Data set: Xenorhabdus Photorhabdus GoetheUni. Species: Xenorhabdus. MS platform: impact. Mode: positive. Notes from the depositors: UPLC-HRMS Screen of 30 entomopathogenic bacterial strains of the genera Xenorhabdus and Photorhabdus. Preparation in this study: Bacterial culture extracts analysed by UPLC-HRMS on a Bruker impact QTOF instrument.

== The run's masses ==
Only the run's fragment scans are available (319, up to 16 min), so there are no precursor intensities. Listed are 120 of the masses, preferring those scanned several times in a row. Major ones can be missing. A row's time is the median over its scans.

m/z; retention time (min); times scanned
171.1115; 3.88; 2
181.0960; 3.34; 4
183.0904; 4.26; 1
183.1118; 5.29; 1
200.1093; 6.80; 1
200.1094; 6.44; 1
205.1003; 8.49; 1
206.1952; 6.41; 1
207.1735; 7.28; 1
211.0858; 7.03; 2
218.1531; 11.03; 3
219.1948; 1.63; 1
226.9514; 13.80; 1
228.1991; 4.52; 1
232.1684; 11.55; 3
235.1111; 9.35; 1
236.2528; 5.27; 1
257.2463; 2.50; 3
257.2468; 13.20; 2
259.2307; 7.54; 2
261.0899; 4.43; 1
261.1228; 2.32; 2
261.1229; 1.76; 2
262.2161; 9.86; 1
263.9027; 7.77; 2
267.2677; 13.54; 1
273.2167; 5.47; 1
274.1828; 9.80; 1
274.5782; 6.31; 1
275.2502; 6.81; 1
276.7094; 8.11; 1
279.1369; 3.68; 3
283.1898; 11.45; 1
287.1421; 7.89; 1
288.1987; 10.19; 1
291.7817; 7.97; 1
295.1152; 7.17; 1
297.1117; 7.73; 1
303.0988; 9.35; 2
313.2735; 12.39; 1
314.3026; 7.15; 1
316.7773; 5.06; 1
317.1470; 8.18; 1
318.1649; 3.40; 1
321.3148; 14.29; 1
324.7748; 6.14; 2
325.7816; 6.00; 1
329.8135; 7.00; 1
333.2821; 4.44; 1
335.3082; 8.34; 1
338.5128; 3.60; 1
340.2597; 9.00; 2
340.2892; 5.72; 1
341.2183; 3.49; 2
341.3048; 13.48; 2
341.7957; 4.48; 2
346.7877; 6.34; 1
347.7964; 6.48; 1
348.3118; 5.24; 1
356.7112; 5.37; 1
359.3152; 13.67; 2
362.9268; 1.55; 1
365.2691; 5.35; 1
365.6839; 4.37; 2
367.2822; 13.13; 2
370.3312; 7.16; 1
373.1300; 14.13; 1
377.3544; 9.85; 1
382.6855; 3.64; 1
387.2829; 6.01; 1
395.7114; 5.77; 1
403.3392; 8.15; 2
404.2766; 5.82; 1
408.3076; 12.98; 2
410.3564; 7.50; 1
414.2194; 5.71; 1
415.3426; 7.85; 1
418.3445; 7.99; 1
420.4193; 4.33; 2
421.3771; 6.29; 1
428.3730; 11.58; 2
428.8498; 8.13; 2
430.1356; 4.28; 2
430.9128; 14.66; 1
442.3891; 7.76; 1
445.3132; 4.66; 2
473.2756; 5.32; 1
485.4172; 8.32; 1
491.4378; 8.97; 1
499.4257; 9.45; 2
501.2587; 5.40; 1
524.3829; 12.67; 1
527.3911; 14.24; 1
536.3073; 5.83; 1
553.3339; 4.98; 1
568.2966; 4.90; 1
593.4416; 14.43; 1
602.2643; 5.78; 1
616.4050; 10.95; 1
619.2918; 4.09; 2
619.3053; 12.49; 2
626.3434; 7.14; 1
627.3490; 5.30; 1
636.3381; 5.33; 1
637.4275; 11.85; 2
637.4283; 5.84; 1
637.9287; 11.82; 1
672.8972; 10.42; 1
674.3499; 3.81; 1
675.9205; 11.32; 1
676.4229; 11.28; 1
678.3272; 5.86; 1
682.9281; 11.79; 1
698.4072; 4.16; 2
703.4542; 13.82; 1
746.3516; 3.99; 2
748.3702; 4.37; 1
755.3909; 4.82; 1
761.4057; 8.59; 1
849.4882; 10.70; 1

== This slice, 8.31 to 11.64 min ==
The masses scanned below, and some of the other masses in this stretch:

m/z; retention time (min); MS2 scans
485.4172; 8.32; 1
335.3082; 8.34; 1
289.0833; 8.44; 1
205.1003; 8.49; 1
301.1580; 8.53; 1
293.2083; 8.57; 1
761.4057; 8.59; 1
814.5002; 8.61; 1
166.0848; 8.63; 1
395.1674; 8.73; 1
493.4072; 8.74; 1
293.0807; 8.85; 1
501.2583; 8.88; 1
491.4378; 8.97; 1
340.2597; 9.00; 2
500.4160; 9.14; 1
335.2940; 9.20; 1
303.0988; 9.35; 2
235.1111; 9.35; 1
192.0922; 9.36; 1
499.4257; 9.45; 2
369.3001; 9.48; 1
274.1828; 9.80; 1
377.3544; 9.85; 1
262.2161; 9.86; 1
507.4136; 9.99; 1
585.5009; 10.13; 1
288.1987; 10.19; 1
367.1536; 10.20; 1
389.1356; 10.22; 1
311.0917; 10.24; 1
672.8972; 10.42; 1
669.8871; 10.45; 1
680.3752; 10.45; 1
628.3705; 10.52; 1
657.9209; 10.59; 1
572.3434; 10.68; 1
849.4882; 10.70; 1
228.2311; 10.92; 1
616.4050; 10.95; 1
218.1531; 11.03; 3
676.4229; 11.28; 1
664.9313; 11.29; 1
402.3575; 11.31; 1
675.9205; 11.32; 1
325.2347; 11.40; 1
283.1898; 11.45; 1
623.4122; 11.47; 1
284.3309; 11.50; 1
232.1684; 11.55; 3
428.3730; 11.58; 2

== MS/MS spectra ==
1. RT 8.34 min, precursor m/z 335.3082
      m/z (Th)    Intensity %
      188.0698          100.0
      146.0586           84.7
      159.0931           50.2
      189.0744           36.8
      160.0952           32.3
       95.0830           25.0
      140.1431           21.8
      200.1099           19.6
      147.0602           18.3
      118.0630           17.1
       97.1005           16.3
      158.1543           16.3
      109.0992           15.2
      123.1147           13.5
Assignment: Fragments with one fitting formula: 158.1543 C9H20NO+, 140.1431 C9H18N+, 97.1005 C7H13+.

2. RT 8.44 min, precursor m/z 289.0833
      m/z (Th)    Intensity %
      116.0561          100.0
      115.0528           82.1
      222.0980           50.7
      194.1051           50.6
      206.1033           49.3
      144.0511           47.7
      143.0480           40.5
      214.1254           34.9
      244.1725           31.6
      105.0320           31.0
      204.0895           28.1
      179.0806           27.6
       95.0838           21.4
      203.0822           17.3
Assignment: Best ion formula, uncertain: C17H14NaO3+. Another ion of the same compound would help confirm this. Much of the strong signal is not assigned to this ion.

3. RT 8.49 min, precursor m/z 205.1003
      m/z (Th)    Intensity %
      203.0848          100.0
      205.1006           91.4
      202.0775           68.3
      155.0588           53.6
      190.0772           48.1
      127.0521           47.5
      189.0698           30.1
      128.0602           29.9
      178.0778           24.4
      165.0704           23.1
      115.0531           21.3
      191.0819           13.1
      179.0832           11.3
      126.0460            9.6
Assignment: Best ion formula, uncertain: C16H13+.

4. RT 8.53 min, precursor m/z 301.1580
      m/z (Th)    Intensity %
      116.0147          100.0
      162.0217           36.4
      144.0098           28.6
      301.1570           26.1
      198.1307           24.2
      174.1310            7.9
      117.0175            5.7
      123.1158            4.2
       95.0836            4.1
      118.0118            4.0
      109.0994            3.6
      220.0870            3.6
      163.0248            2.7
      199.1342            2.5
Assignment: Candidate ion formulas, none certain: C14H25N2O3S+ 0.49.

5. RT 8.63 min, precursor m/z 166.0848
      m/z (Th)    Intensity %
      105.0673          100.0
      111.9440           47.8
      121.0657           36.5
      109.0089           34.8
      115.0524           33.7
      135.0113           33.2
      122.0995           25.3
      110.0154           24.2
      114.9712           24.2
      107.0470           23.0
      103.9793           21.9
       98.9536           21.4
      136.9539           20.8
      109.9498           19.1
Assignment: Best ion formula, uncertain: C9H12NO2+. Much of the strong signal is not assigned to this ion.

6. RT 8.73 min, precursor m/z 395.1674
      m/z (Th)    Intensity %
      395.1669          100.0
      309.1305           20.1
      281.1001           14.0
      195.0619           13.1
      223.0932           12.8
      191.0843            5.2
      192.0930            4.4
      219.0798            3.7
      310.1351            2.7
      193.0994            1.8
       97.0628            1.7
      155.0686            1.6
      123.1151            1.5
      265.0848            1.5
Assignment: C18H28NaO8+; most likely C18H28O8 as [M+Na]+. No structure assigned. Estimated probability 0.79.
Peaks:
  155.0686 C8H11O3+
  191.0843 C15H11+
  193.0994 C15H13+
  219.0798 C7H16NaO6+
  265.0848 C8H18NaO8+
  395.1669 C18H28NaO8+ (precursor)
Candidates for C18H28O8 [M+Na]+, with the chance of each:
  CC1CCCC(=O)OC(C)CC(=O)OC(C)CC(=O)OC(C)CC(=O)O1 (in silico): 0.15
  something else: 0.85

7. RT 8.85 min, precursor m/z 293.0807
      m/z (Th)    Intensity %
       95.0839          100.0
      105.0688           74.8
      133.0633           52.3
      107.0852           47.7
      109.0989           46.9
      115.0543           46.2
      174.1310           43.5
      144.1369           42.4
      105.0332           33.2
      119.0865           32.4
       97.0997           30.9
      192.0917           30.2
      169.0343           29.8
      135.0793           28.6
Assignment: Ion formula C18H13O4+; adduct and structure open. A better scan would help confirm this. Much of the strong signal is not assigned to this ion.

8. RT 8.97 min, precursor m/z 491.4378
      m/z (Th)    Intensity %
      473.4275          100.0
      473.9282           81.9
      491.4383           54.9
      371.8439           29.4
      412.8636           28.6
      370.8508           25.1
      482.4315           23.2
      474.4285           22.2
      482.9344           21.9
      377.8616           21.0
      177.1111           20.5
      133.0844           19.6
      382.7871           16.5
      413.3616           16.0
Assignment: Mass differences fit H2O to 473.4275.

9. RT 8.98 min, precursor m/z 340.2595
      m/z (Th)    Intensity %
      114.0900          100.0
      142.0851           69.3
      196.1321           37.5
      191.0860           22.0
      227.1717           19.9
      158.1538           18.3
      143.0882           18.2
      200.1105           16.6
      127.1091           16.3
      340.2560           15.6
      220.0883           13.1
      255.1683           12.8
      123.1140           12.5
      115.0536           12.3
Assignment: Candidate ion formulas, none certain: C18H34N3O3+ 0.14. Fragments with one fitting formula: 115.0536 C9H7+.

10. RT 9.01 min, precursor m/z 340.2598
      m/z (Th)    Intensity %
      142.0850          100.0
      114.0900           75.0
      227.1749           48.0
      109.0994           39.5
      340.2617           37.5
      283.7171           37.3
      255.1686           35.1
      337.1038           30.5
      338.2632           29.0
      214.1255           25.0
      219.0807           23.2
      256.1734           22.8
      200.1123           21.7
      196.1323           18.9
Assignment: No confident match or formula.

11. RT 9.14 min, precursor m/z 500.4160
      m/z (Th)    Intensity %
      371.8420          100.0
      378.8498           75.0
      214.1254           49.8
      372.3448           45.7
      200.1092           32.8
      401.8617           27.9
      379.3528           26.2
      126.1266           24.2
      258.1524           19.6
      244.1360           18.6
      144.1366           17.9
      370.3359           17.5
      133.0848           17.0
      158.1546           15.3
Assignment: Fragments with one fitting formula: 126.1266 C8H16N+.

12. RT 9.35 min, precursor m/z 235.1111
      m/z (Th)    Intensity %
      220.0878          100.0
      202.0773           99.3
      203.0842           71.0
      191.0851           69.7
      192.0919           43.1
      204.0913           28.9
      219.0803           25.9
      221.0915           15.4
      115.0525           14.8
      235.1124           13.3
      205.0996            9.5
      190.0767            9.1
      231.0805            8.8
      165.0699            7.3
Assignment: Ion formula C17H15O+; adduct and structure open. Estimated probability 1.00.
Peaks:
  115.0525 C9H7+
  165.0699 C13H9+
  191.0851 C15H11+
  203.0842 C16H11+
  205.0996 C16H13+
  219.0803 C16H11O+

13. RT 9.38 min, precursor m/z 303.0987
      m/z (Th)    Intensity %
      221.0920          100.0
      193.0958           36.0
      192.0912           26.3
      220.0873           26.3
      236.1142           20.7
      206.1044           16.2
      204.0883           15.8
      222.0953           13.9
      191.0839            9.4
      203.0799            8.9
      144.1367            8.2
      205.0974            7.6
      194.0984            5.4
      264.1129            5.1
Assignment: Ion formula C18H16NaO3+; adduct and structure open. Another ion of the same compound would help confirm this. Estimated probability 0.95.
Peaks:
  191.0839 C15H11+

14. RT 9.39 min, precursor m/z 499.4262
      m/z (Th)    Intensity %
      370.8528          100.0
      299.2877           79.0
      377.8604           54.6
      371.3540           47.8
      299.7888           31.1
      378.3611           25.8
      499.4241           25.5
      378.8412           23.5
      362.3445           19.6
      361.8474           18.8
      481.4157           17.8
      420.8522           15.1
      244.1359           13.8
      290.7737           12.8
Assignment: Mass differences fit H2O to 481.4157.

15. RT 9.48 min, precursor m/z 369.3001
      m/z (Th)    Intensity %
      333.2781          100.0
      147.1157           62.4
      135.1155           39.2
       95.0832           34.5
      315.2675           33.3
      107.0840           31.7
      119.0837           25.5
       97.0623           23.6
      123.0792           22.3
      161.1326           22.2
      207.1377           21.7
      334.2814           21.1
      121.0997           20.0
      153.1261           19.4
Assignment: Best ion formula, uncertain: C22H41O4+. Estimated probability 0.80.
Peaks:
  95.0832 C7H11+
  97.0623 C6H9O+
  107.0840 C8H11+
  119.0837 C9H11+
  121.0997 C9H13+
  123.0792 C8H11O+
  135.1155 C10H15+
  147.1157 C11H15+
  153.1261 C10H17O+
  161.1326 C12H17+
  315.2675 C22H35O+
  333.2781 C22H37O2+

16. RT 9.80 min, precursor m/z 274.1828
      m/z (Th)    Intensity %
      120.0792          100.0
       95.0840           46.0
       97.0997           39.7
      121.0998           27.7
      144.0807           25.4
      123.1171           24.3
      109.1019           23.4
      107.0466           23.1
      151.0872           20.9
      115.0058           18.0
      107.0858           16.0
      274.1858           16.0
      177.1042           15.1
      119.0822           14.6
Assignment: Candidate ion formulas, none certain: C14H28NO2S+ 0.42. Fragments with one fitting formula: 123.1171 C9H15+, 109.1019 C8H13+, 107.0858 C8H11+, 97.0997 C7H13+.

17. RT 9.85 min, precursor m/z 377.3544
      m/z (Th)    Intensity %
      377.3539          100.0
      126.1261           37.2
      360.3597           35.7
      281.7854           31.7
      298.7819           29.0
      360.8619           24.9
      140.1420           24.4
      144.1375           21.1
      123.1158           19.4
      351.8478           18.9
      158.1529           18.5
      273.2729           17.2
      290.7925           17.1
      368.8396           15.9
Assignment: Fragments with one fitting formula: 140.1420 C9H18N+, 126.1261 C8H16N+.

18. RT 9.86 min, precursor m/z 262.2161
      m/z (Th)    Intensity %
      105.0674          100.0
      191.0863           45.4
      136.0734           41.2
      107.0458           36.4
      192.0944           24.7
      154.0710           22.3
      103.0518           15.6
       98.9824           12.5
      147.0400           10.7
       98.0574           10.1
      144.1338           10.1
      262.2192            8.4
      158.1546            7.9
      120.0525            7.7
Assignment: Best ion formula, uncertain: C17H28NO+. Estimated probability 0.84.
Peaks:
  98.0574 C5H8NO+
  103.0518 C8H7+
  105.0674 C8H9+
  136.0734 C8H10NO+
Candidates for C17H27NO [M+H]+, with the chance of each:
  Amixetrine, CC(C)CCOC(CN1CCCC1)c1ccccc1: 0.10
  something else: 0.90

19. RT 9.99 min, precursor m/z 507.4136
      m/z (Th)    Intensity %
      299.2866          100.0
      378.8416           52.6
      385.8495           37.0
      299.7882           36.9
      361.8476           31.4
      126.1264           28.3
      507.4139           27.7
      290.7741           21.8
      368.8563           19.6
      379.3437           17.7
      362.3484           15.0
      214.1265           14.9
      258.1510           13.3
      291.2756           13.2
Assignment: Fragments with one fitting formula: 126.1264 C8H16N+.

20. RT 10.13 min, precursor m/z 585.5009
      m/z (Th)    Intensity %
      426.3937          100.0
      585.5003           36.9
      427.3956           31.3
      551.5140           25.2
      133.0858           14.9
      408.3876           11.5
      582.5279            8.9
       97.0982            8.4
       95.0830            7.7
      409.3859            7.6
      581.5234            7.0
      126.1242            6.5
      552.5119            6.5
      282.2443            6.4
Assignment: Mass differences fit H2S to 551.5140.

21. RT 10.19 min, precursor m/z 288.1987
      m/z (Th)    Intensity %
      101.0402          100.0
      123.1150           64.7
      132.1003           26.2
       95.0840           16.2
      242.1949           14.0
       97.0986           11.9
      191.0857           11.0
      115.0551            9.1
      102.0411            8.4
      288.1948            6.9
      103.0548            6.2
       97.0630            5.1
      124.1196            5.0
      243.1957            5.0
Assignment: Candidate ion formulas, none certain: C15H30NO2S+ 0.56. Top candidate: [M+H]+ of C15H29NO2S. If C15H30NO2S+: fragment formulas: 132.1003 C6H14NO2+, 123.1150 C9H15+, 115.0551 C6H11S+, 101.0402 C5H9S+, 97.0986 C7H13+, 97.0630 C6H9O+, 95.0840 C7H11+.

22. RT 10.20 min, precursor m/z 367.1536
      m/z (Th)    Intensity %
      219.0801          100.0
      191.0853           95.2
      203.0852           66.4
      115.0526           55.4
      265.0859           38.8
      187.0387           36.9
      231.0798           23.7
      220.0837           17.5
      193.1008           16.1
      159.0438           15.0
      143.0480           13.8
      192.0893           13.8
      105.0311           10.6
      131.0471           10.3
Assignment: C22H23O5+; most likely C22H22O5 as [M+H]+. No structure assigned. Estimated probability 0.81.
Peaks:
  105.0311 C7H5O+
  115.0526 C9H7+
  131.0471 C9H7O+
  143.0480 C10H7O+
  159.0438 C10H7O2+
  187.0387 C11H7O3+
  191.0853 C15H11+
  193.1008 C15H13+
  203.0852 C16H11+
  219.0801 C16H11O+
  231.0798 C17H11O+
  265.0859 C17H13O3+

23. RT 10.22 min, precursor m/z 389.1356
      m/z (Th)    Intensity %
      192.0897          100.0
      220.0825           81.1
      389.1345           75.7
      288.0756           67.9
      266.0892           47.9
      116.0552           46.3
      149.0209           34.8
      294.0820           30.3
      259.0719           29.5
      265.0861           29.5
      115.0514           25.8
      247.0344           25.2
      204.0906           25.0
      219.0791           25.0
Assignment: Comes out with scan 22, and together they fit one molecule, C22H22O5, as [M+H]+ there and [M+Na]+ here. So this ion is probably C22H22NaO5+.
Peaks:
  219.0791 C16H11O+
  265.0861 C17H13O3+
  389.1345 C22H22NaO5+ (precursor)

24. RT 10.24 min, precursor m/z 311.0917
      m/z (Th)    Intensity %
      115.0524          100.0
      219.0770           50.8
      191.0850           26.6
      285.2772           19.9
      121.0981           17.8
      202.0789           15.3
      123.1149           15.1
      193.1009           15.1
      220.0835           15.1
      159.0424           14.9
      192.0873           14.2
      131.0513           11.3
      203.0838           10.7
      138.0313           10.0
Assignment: Best ion formula, uncertain: C18H15O5+. Estimated probability 0.77.
Peaks:
  115.0524 C9H7+
  159.0424 C10H7O2+
  191.0850 C15H11+
  193.1009 C15H13+
  203.0838 C16H11+
  219.0770 C16H11O+

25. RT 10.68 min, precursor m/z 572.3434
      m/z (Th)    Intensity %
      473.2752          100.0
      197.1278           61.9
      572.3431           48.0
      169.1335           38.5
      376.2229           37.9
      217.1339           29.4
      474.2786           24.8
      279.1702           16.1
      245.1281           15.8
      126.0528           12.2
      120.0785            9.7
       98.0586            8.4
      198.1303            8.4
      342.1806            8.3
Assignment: Tentatively CC(C)CC(NC(=O)C(Cc1ccccc1)NC(=O)C1CCCN1C(=O)C1CCCN1C(=O)C(N)C(C)C)C(=O)O or a related isomer (C30H45N5O6, [M+H]+). Estimated probability 0.52. Likely class: Polypeptides.
Peaks:
  98.0586 C5H8NO+
  120.0785 C8H10N+
  126.0528 C6H8NO2+
  169.1335 C9H17N2O+
  197.1278 C10H17N2O2+
  217.1339 C13H17N2O+
  342.1806 C19H24N3O3+
  473.2752 C25H37N4O5+
  572.3431 C30H46N5O6+ (precursor)
Candidates for C30H45N5O6 [M+H]+, with the chance of each:
  CC(C)CC(NC(=O)C(Cc1ccccc1)NC(=O)C1CCCN1C(=O)C1CCCN1C(=O)C(N)C(C)C)C(=O)O: 0.21
  CCC(C)C(NC(=O)C(Cc1ccccc1)NC(=O)C1CCCN1C(=O)C1CCCN1C(=O)C(N)C(C)C)C(=O)O (in silico): 0.03
  something else: 0.76

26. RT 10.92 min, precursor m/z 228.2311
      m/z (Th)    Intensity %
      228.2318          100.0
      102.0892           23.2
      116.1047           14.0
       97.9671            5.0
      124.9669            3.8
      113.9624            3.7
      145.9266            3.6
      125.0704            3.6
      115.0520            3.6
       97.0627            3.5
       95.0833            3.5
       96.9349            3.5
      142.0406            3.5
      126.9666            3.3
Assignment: Best ion formula, uncertain: C14H30NO+.

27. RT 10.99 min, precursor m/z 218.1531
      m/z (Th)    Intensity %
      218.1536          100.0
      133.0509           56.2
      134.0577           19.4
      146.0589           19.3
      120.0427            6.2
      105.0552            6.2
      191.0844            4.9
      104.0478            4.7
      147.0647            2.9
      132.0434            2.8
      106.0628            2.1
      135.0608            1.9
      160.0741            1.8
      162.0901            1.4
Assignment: Tentatively 2-heptyl-1,3-benzoxazole, CCCCCCCc1nc2ccccc2o1 (C14H19NO, [M+H]+). Estimated probability 0.54.
Peaks:
  104.0478 C7H6N+
  120.0427 C7H6NO+
  132.0434 C8H6NO+
  134.0577 C8H8NO+
  146.0589 C9H8NO+
  218.1536 C14H20NO+ (precursor)
Candidates for C14H19NO [M+H]+, with the chance of each:
  2-heptyl-1,3-benzoxazole, CCCCCCCc1nc2ccccc2o1: 0.54
  something else: 0.46

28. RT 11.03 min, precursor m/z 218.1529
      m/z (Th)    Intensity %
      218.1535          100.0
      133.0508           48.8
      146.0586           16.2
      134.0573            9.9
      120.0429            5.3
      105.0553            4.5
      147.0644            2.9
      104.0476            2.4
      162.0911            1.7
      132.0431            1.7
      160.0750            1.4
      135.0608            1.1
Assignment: Tentatively 2-heptyl-1,3-benzoxazole, CCCCCCCc1nc2ccccc2o1 (C14H19NO, [M+H]+). Estimated probability 0.54.
Peaks:
  104.0476 C7H6N+
  120.0429 C7H6NO+
  134.0573 C8H8NO+
  146.0586 C9H8NO+
  218.1535 C14H20NO+ (precursor)
Candidates for C14H19NO [M+H]+, with the chance of each:
  2-heptyl-1,3-benzoxazole, CCCCCCCc1nc2ccccc2o1: 0.54
  something else: 0.46

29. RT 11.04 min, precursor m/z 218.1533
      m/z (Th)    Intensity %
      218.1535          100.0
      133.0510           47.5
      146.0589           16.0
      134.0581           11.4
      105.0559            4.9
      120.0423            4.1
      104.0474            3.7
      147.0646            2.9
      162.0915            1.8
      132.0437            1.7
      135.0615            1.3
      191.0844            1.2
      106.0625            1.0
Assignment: Tentatively 2-heptyl-1,3-benzoxazole, CCCCCCCc1nc2ccccc2o1 (C14H19NO, [M+H]+). Estimated probability 0.54.
Peaks:
  104.0474 C7H6N+
  120.0423 C7H6NO+
  134.0581 C8H8NO+
  146.0589 C9H8NO+
  218.1535 C14H20NO+ (precursor)
Candidates for C14H19NO [M+H]+, with the chance of each:
  2-heptyl-1,3-benzoxazole, CCCCCCCc1nc2ccccc2o1: 0.54
  something else: 0.46

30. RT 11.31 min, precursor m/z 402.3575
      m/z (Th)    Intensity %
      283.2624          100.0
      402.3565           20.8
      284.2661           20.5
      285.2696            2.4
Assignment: Likely 2-hexadecanoyloxyethyl-bis(2-hydroxyethyl)-methylazanium, CCCCCCCCCCCCCCCC(=O)OCC[N+](C)(CCO)CCO or a close isomer (C23H48NO4, [M]+). Estimated probability 0.70.
Peaks:
  283.2624 C18H35O2+
  402.3565 C23H48NO4+ (precursor)

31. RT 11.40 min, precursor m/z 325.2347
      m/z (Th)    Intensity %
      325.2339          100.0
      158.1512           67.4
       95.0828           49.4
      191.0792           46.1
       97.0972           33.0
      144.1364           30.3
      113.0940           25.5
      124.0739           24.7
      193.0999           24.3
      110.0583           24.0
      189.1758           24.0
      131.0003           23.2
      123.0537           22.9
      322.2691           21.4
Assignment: Best ion formula, uncertain: C17H34NaO4+. Another ion of the same compound would help confirm this. Much of the strong signal is not assigned to this ion.

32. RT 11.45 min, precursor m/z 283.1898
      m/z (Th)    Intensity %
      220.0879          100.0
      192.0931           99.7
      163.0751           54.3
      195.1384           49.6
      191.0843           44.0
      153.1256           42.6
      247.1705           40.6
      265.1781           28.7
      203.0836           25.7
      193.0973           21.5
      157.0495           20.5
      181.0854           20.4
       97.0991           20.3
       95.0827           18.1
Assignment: Mass differences fit H2O to 265.1781. Fragments with one fitting formula: 97.0991 C7H13+.

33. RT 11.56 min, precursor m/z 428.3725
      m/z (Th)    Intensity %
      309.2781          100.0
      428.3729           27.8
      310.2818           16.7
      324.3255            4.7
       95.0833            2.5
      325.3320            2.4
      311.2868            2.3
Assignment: Tentatively CCCCCCCCC=CCCCCCCCC(=O)OCC[N+](C)(CCO)CCO or a related isomer (C25H50NO4, [M]+). Estimated probability 0.59.
Peaks:
  309.2781 C20H37O2+
  324.3255 C21H42NO+
  428.3729 C25H50NO4+ (precursor)

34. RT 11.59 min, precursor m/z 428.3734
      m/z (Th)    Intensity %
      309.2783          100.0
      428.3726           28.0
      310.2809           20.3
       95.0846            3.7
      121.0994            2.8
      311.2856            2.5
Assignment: Tentatively CCCCCCCCC=CCCCCCCCC(=O)OCC[N+](C)(CCO)CCO or a related isomer (C25H50NO4, [M]+). Estimated probability 0.59.
Peaks:
  309.2783 C20H37O2+
  428.3726 C25H50NO4+ (precursor)

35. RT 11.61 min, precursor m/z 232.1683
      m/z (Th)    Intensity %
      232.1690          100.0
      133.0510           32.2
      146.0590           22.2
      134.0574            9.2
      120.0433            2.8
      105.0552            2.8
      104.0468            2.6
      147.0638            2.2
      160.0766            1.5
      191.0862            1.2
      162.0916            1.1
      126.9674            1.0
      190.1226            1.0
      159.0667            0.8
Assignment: C15H22NO+; most likely C15H21NO as [M+H]+. No structure assigned. Estimated probability 0.98.
Peaks:
  104.0468 C7H6N+
  120.0433 C7H6NO+
  134.0574 C8H8NO+
  146.0590 C9H8NO+
  232.1690 C15H22NO+ (precursor)
Candidates for C15H21NO [M+H]+, with the chance of each:
  2-octyl-1,3-benzoxazole, CCCCCCCCc1nc2ccccc2o1: 0.49
  something else: 0.51

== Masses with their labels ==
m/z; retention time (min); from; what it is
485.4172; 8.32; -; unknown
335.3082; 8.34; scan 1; unknown
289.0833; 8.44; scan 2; tentatively C17H14NaO3+ (the spectrum may be mixed)
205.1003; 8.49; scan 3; tentatively C16H13+
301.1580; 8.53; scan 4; unknown
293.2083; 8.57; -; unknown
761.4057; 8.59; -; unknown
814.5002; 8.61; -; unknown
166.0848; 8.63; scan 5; tentatively C9H12NO2+ (the spectrum may be mixed)
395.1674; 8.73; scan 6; probably C18H28O8 [M+Na]+
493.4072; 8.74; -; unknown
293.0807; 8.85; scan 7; probably C18H13O4+ (the spectrum may be mixed)
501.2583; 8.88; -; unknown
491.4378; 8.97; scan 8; unknown
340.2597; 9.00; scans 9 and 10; unknown
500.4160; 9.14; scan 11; unknown
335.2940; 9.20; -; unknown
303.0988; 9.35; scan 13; probably C18H16NaO3+
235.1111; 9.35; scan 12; C17H15O+
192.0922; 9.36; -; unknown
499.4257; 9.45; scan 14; unknown
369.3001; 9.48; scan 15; tentatively C22H41O4+
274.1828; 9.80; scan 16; unknown
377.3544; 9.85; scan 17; unknown
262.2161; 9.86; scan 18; tentatively C17H28NO+
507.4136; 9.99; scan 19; unknown
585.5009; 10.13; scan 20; unknown
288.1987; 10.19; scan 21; unknown
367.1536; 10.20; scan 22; probably C22H22O5 [M+H]+
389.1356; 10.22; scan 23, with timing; probably [M+Na]+ of the molecule that gives 367.1536 (C22H22O5)
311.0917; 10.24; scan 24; tentatively C18H15O5+
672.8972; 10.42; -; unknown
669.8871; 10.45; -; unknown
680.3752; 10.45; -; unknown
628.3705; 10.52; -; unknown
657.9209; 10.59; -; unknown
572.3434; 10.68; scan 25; tentatively CC(C)CC(NC(=O)C(Cc1ccccc1)NC(=O)C1CCCN1C(=O)C1CCCN1C(=O)C(N)C(C)C)C(=O)O or an isomer, C30H45N5O6 [M+H]+
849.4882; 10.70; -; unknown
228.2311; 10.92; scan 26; tentatively C14H30NO+
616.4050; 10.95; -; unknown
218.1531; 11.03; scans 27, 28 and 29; tentatively 2-heptyl-1,3-benzoxazole, C14H19NO [M+H]+
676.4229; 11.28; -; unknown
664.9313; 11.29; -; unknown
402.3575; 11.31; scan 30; likely 2-hexadecanoyloxyethyl-bis(2-hydroxyethyl)-methylazanium or an isomer, C23H48NO4 [M]+, usually a lab contaminant
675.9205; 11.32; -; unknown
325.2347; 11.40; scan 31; tentatively C17H34NaO4+ (the spectrum may be mixed)
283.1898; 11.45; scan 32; unknown
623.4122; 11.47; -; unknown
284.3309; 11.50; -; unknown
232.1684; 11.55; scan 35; probably C15H21NO [M+H]+
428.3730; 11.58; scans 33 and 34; tentatively CCCCCCCCC=CCCCCCCCC(=O)OCC[N+](C)(CCO)CCO or an isomer, C25H50NO4 [M]+, usually a lab contaminant

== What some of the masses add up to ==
- At 10.20 min, 2 masses probably come from one molecule, C22H22O5: 367.1536 [M+H]+ and 389.1356 [M+Na]+.